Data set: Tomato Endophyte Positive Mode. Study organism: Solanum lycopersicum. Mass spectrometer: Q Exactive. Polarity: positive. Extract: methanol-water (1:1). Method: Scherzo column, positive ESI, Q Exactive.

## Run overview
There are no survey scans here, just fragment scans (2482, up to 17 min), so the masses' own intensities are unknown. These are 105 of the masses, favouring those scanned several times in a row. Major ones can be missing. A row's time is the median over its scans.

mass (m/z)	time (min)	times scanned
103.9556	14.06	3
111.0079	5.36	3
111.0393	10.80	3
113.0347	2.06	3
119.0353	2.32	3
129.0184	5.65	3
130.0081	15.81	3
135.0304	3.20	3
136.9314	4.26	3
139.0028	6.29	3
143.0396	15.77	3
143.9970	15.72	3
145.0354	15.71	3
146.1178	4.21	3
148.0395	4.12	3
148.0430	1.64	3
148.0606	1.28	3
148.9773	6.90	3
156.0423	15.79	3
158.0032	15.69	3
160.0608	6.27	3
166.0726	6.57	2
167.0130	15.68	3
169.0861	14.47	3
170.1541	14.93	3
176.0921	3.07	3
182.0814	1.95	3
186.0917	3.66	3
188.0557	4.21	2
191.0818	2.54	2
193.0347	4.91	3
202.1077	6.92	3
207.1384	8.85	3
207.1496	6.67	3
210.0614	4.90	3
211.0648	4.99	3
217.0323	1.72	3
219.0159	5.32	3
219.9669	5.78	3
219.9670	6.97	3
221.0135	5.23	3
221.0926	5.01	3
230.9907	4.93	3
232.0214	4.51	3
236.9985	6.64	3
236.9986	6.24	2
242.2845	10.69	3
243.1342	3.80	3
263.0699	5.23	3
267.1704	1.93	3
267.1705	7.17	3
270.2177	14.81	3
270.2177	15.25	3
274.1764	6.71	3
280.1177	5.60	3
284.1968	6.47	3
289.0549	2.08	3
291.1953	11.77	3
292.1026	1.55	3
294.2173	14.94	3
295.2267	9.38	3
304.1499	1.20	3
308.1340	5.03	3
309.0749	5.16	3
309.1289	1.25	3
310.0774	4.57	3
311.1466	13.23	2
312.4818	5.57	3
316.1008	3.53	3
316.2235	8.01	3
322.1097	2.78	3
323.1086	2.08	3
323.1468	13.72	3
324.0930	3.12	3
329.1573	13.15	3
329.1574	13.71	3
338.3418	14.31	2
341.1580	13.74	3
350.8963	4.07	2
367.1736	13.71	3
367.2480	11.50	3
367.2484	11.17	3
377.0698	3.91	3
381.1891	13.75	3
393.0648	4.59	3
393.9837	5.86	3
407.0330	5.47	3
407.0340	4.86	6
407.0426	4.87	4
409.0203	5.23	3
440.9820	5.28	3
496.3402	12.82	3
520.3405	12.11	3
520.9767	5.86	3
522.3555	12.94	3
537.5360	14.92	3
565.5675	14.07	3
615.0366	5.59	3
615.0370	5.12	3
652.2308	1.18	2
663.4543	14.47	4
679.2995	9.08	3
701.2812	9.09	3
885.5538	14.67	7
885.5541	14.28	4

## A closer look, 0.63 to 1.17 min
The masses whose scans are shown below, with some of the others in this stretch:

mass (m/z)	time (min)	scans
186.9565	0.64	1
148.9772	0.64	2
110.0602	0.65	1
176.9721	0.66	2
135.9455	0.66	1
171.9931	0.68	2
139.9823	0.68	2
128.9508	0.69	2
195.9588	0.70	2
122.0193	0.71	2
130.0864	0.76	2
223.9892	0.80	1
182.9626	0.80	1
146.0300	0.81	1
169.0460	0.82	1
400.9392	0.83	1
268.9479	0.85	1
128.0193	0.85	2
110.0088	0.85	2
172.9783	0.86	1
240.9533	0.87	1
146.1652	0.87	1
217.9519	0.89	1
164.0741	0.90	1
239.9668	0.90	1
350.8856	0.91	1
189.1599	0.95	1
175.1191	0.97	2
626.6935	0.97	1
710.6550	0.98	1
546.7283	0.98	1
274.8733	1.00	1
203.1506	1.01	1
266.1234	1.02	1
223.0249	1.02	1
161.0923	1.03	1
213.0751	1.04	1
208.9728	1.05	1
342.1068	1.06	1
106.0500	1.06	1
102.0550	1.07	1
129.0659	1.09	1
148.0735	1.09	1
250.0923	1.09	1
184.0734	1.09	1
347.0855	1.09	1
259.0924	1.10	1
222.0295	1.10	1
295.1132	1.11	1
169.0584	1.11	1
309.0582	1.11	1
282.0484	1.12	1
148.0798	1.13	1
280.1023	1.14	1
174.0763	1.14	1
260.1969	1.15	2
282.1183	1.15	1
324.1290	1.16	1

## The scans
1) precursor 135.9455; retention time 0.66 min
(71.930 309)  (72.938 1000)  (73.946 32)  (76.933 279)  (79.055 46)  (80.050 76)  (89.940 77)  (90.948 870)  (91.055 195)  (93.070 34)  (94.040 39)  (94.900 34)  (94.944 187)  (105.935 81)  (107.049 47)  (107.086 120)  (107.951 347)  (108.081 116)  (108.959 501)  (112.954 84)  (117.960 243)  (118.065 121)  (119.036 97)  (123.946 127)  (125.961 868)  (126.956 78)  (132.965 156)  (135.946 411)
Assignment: Likely inorganic or metal-containing ion. Estimated probability 0.80.

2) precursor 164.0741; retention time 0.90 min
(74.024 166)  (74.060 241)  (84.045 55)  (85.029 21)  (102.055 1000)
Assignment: S-methylmethionine, C[S+](C)CCC(N)C(=O)O; C6H14NO2S, [M]+. No standard was run. Estimated probability 0.91.
Structure candidates for C6H14NO2S [M]+, most likely first: S-methylmethionine, C[S+](C)CCC(N)C(=O)O, p=91%; other, p=9%
Peak formulas, by exact mass: 74.024 C2H4NO2+; 74.060 C3H8NO+; 84.045 C4H6NO+; 102.055 C4H8NO2+ from *CCC(N)C(=O)O

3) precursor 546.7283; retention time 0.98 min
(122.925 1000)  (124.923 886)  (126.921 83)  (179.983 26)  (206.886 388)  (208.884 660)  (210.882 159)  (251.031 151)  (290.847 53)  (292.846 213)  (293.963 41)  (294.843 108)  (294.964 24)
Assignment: Likely inorganic or metal-containing ion. Estimated probability 0.80.

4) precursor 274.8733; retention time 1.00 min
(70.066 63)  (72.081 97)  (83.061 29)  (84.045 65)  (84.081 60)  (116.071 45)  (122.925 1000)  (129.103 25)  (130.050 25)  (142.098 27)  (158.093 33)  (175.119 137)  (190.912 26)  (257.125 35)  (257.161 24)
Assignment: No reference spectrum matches. No confident formula. Fragments with one fitting formula: 72.081 C4H10N+, 70.066 C4H8N+.

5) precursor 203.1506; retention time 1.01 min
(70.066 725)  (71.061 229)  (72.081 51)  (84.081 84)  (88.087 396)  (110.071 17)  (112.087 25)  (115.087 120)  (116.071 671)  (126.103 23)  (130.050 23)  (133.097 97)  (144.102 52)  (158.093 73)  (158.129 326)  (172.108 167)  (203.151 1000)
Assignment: Neutral formula C8H18N4O2 ([M+H]+); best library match Symmetric dimethylarginine, SMILES CN=C(NC)NCCCC(N)C(=O)O. Alternative with the same formula: N,N-dimethylarginine (CN(C)C(=N)NCCCC(N)C(=O)O).
Peak formulas, by exact mass: 70.066 C4H8N+; 71.061 C3H7N2+; 72.081 C4H10N+; 88.087 C3H10N3+; 115.087 C5H11N2O+; 116.071 C5H10NO2+; 126.103 C6H12N3+; 133.097 C5H13N2O2+; 158.129 C7H16N3O+; 172.108 C7H14N3O2+; 203.151 C8H19N4O2+ precursor

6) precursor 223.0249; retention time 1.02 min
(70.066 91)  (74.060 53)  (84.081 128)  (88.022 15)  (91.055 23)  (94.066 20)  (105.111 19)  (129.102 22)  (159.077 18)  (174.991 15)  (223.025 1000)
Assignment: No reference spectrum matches. No confident formula. Fragments with one fitting formula: 74.060 C3H8NO+.

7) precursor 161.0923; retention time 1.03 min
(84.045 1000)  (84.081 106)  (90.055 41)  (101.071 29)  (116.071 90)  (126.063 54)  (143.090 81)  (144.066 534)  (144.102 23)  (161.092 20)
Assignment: C6H13N2O3+; most likely C6H12N2O3 as [M+H]+. No structure assigned. Estimated probability 0.95. Likely class: Carboxylic acids and derivatives.
Structure candidates for C6H12N2O3 [M+H]+, most likely first: Methyl 2,5-diamino-5-oxopentanoate, COC(=O)C(N)CCC(N)=O, p=57%; other, p=43%
Peak formulas, by exact mass: 84.045 C4H6NO+; 84.081 C5H10N+; 90.055 C3H8NO2+; 116.071 C5H10NO2+; 144.066 C6H10NO3+; 161.092 C6H13N2O3+ precursor

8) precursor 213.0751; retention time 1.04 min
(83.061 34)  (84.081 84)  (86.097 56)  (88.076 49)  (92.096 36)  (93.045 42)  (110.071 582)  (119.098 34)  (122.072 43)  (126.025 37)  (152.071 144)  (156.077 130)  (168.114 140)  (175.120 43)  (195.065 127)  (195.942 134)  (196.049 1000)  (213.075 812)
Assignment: C9H10N4NaO+; most likely C9H10N4O as [M+Na]+. No structure assigned. This scan alone may not settle the call. Estimated probability 0.74.
Peak formulas, by exact mass: 93.045 C5H5N2+; 110.071 C5H8N3+; 122.072 C6H8N3+; 195.065 C9H8N4Na+; 196.049 C9H7N3NaO+; 213.075 C9H10N4NaO+ precursor

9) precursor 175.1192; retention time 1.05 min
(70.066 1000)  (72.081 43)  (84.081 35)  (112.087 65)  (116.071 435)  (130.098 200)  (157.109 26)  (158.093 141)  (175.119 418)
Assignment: Likely Arginine, NC(N)=NCCCC(N)C(=O)O (C6H14N4O2, [M+H]+). Estimated probability 0.84. Likely class: Carboxylic acids and derivatives.
Structure candidates for C6H14N4O2 [M+H]+, most likely first: Arginine, NC(N)=NCCCC(N)C(=O)O, p=84%; other, p=16%
Peak formulas, by exact mass: 70.066 C4H8N+; 72.081 C4H10N+; 112.087 C5H10N3+; 116.071 C5H10NO2+ from *CCCC(N)C(=O)O; 130.098 C5H12N3O+; 158.093 C6H12N3O2+; 175.119 C6H15N4O2+ precursor

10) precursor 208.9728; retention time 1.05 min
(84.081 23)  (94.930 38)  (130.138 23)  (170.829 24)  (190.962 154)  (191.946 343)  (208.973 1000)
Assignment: Likely inorganic or metal-containing ion. Estimated probability 0.80.

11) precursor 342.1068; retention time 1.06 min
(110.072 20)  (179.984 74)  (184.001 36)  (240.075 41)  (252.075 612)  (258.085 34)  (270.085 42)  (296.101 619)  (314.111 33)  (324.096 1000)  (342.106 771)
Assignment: [M+K]+ of C12H21N3O6; best candidate, uncertain: Nicotianamine, NC(CCNC(CCN1CCC1C(=O)O)C(=O)O)C(=O)O. Estimated probability 0.67. Likely class: Carboxylic acids and derivatives. Another ion of the same compound would help confirm this.
Peak formulas, by exact mass: 240.075 C8H15KN3O3+; 252.075 C9H15KN3O3+; 270.085 C9H17KN3O4+; 296.101 C11H19KN3O4+; 324.096 C12H19KN3O5+; 342.106 C12H21KN3O6+ precursor

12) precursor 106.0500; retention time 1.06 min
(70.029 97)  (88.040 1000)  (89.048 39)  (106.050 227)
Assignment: Likely SERINE, NC(CO)C(=O)O (C3H7NO3, [M+H]+). Estimated probability 0.75.
Structure candidates for C3H7NO3 [M+H]+, most likely first: SERINE, NC(CO)C(=O)O, p=75%; Isoserine, NCC(O)C(=O)O, p=3%; other, p=22%
Peak formulas, by exact mass: 70.029 C3H4NO+; 88.040 C3H6NO2+; 106.050 C3H8NO3+ precursor

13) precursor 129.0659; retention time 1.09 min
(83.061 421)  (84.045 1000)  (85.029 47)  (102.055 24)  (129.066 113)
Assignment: Glutamine, NC(=O)CCC(N)C(=O)O; C5H10N2O3, [M+H-H2O]+. No standard was run. Estimated probability 0.93. Likely class: Carboxylic acids and derivatives.
Structure candidates for C5H10N2O3 [M+H-H2O]+, most likely first: Glutamine, NC(=O)CCC(N)C(=O)O, p=93%; other, p=7%
Peak formulas, by exact mass: 83.061 C4H7N2+; 84.045 C4H6NO+; 85.029 C4H5O2+; 129.066 C5H9N2O2+ precursor

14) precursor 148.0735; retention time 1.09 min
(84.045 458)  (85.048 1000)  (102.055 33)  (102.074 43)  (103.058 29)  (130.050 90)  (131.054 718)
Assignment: Ion formula C7H11NNaO+; adduct and structure open. Another ion of the same compound would help confirm this. Much of the strong signal is not assigned to this ion.

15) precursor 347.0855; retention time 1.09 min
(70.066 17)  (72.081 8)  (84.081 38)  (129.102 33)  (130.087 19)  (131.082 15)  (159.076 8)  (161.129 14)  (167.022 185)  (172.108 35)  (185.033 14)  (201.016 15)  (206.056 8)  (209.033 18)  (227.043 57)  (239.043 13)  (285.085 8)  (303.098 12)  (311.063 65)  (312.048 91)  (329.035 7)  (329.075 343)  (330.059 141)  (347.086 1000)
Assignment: C11H20KN2O8+; most likely C11H20N2O8 as [M+K]+. No structure assigned. Another ion of the same compound would help confirm this. Estimated probability 0.92.
Peak formulas, by exact mass: 70.066 C4H8N+; 84.081 C5H10N+; 129.102 C6H13N2O+; 130.087 C6H12NO2+; 131.082 C5H11N2O2+; 161.129 C7H17N2O2+; 167.022 C5H8KN2O2+; 185.033 C5H10KN2O3+; 201.016 C6H10KO5+; 209.033 C7H10KN2O3+; 227.043 C7H12KN2O4+; 311.063 C11H16KN2O6+; 312.048 C11H15KNO7+; 329.075 C11H18KN2O7+; 330.059 C11H17KNO8+; 347.086 C11H20KN2O8+ precursor

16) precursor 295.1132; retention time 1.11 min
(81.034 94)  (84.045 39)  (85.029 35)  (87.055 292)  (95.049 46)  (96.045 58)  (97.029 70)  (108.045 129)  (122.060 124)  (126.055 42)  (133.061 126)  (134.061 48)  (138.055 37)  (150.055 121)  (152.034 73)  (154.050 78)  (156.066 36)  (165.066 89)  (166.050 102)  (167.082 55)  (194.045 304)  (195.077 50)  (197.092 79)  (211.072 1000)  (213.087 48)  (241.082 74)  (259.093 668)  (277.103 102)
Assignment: C10H19N2O8+; most likely C10H18N2O8 as [M+H]+. No structure assigned. Estimated probability 0.98. Likely class: Carboxylic acids and derivatives.
Structure candidates for C10H18N2O8 [M+H]+, most likely first: Fructose-asparagine, NC(=O)CC(NCC(=O)C(O)C(O)C(O)CO)C(=O)O, p=31%; NC(=O)CC(NCC1(O)OCC(O)C(O)C1O)C(=O)O, p=4%; NC(=O)CC(NC(C=O)C(O)C(O)C(O)CO)C(=O)O (in silico), p=4%; other, p=61%
Peak formulas, by exact mass: 81.034 C5H5O+; 87.055 C3H7N2O+; 95.049 C6H7O+; 96.045 C5H6NO+; 97.029 C5H5O2+; 108.045 C6H6NO+; 122.060 C7H8NO+; 126.055 C6H8NO2+; 133.061 C4H9N2O3+; 134.061 C8H8NO+; 150.055 C8H8NO2+; 152.034 C7H6NO3+; 154.050 C7H8NO3+; 165.066 C8H9N2O2+; 166.050 C8H8NO3+; 167.082 C8H11N2O2+; 194.045 C9H8NO4+; 195.077 C9H11N2O3+; 197.092 C9H13N2O3+; 211.072 C9H11N2O4+; 213.087 C9H13N2O4+; 241.082 C10H13N2O5+; 259.093 C10H15N2O6+; 277.103 C10H17N2O7+

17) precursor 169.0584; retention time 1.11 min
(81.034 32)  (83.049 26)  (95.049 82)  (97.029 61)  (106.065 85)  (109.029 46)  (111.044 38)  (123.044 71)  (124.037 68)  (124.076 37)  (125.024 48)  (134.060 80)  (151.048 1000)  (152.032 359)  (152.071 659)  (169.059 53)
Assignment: [M+Na]+ of C5H10N2O3; best candidate, uncertain: Glutamine, NC(=O)CCC(N)C(=O)O. Estimated probability 0.67.
Structure candidates for C5H10N2O3 [M+Na]+, most likely first: Glutamine, NC(=O)CCC(N)C(=O)O, p=67%; other, p=33%
Peak formulas, by exact mass: 97.029 C5H5O2+; 124.037 C4H7NNaO2+; 151.048 C5H8N2NaO2+; 152.032 C5H7NNaO3+; 169.059 C5H10N2NaO3+ precursor

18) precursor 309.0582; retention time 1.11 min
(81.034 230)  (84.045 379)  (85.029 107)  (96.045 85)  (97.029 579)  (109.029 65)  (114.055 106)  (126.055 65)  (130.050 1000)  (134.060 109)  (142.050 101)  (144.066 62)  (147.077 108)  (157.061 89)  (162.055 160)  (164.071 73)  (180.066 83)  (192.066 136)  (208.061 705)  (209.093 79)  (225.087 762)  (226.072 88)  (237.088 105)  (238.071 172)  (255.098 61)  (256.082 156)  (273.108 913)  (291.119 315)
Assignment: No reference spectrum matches. No confident formula. Fragments with one fitting formula: 157.061 C6H9N2O3+, 147.077 C5H11N2O3+, 144.066 C6H10NO3+, 142.050 C6H8NO3+, 130.050 C5H8NO3+, 114.055 C5H8NO2+, 109.029 C6H5O2+, 97.029 C5H5O2+, 96.045 C5H6NO+, 85.029 C4H5O2+, 84.045 C4H6NO+, 81.034 C5H5O+.

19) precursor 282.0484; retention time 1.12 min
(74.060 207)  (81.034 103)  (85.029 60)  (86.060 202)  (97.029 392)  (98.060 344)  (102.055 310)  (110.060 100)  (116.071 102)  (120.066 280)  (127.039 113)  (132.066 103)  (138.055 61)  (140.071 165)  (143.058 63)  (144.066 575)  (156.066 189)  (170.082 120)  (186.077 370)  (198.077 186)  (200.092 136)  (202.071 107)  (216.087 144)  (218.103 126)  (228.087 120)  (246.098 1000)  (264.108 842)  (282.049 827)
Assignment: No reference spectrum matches. No confident formula. Fragments with one fitting formula: 144.066 C6H10NO3+, 132.066 C5H10NO3+, 127.039 C6H7O3+, 120.066 C4H10NO3+, 116.071 C5H10NO2+, 102.055 C4H8NO2+, 98.060 C5H8NO+, 97.029 C5H5O2+, 86.060 C4H8NO+, 85.029 C4H5O2+, 81.034 C5H5O+, 74.060 C3H8NO+.

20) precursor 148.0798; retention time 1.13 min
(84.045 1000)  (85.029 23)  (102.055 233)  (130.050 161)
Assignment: Likely Glutamine, NC(=O)CCC(N)C(=O)O (C5H10N2O3, [M+H]+). What was isolated is the M+1 isotope of that ion. Estimated probability 0.85.

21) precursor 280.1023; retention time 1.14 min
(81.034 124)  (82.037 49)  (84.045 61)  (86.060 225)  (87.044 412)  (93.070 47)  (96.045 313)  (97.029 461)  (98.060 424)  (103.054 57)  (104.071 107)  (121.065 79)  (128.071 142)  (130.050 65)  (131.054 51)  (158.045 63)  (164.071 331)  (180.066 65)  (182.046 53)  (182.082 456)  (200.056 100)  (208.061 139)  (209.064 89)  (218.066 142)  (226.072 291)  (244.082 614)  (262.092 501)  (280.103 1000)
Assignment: C10H18NO8+; most likely C10H17NO8 as [M+H]+. No structure assigned. Estimated probability 0.80.
Structure candidates for C10H17NO8 [M+H]+, most likely first: O=C(O)CCCNC(=O)C1OC(O)C(O)C(O)C1O (in silico), p=12%; other, p=88%
Peak formulas, by exact mass: 81.034 C5H5O+; 84.045 C4H6NO+; 86.060 C4H8NO+; 87.044 C4H7O2+; 93.070 C7H9+; 96.045 C5H6NO+; 97.029 C5H5O2+; 98.060 C5H8NO+; 103.054 C8H7+; 104.071 C4H10NO2+; 121.065 C8H9O+; 128.071 C6H10NO2+; 130.050 C5H8NO3+; 158.045 C6H8NO4+; 164.071 C9H10NO2+; 180.066 C9H10NO3+; 182.082 C9H12NO3+; 200.056 C8H10NO5+; 208.061 C10H10NO4+; 218.066 C8H12NO6+; 226.072 C10H12NO5+; 244.082 C10H14NO6+; 262.092 C10H16NO7+; 280.103 C10H18NO8+ precursor

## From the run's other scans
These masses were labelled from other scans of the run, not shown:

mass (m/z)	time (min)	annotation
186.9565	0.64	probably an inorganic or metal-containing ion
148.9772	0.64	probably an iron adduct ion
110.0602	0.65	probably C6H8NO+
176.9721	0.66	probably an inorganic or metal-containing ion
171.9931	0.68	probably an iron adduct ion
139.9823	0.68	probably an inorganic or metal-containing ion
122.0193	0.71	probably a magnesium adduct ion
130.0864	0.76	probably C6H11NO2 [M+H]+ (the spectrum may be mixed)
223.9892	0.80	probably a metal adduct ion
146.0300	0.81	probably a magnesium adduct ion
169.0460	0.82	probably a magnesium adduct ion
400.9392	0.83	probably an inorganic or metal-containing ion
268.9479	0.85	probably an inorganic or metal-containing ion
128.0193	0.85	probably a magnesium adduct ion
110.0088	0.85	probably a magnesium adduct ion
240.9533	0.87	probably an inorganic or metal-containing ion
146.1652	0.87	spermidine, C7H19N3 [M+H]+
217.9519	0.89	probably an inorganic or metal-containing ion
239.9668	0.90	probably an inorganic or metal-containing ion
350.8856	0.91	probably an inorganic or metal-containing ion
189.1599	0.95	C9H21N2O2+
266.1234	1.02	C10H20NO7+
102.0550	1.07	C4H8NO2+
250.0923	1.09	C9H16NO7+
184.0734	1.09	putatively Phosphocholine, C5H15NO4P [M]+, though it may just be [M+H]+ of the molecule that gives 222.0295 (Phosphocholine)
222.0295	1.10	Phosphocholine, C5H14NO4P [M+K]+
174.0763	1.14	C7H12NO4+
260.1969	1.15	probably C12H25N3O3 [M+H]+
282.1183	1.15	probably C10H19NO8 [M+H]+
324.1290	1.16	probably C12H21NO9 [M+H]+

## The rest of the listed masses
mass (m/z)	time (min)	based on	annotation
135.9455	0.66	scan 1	probably an inorganic or metal-containing ion
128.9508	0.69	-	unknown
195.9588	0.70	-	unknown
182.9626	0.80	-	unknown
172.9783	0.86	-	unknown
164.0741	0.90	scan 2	S-methylmethionine, C6H14NO2S [M]+
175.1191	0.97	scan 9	likely Arginine, C6H14N4O2 [M+H]+
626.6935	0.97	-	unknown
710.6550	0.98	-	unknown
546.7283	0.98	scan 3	probably an inorganic or metal-containing ion
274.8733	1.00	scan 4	unknown
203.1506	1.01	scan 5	putatively Symmetric dimethylarginine or an isomer, C8H18N4O2 [M+H]+
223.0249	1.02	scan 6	unknown
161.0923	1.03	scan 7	probably C6H12N2O3 [M+H]+
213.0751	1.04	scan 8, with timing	probably C9H10N4O [M+Na]+, though it may just be [M+K]+ of the molecule that gives 175.1191 (likely Arginine)
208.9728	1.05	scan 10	probably an inorganic or metal-containing ion
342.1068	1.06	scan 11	tentatively Nicotianamine, C12H21N3O6 [M+K]+
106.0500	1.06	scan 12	likely SERINE, C3H7NO3 [M+H]+
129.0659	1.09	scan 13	Glutamine, C5H10N2O3 [M+H-H2O]+
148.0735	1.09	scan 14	probably C7H11NNaO+ (the spectrum may be mixed)
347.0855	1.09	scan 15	probably C11H20N2O8 [M+K]+
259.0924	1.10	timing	probably [M+H-2H2O]+ of the molecule that gives 295.1132 (C10H18N2O8)
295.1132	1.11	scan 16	probably C10H18N2O8 [M+H]+
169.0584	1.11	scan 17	tentatively Glutamine, C5H10N2O3 [M+Na]+
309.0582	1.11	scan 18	unknown
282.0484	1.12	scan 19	unknown
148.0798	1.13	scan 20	perhaps an isotope peak of C5H11N2O3+
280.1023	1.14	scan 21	probably C10H17NO8 [M+H]+

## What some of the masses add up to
- At 1.11 min, 2 masses probably come from one molecule, C10H18N2O8: 295.1132 [M+H]+ and 259.0924 [M+H-2H2O]+.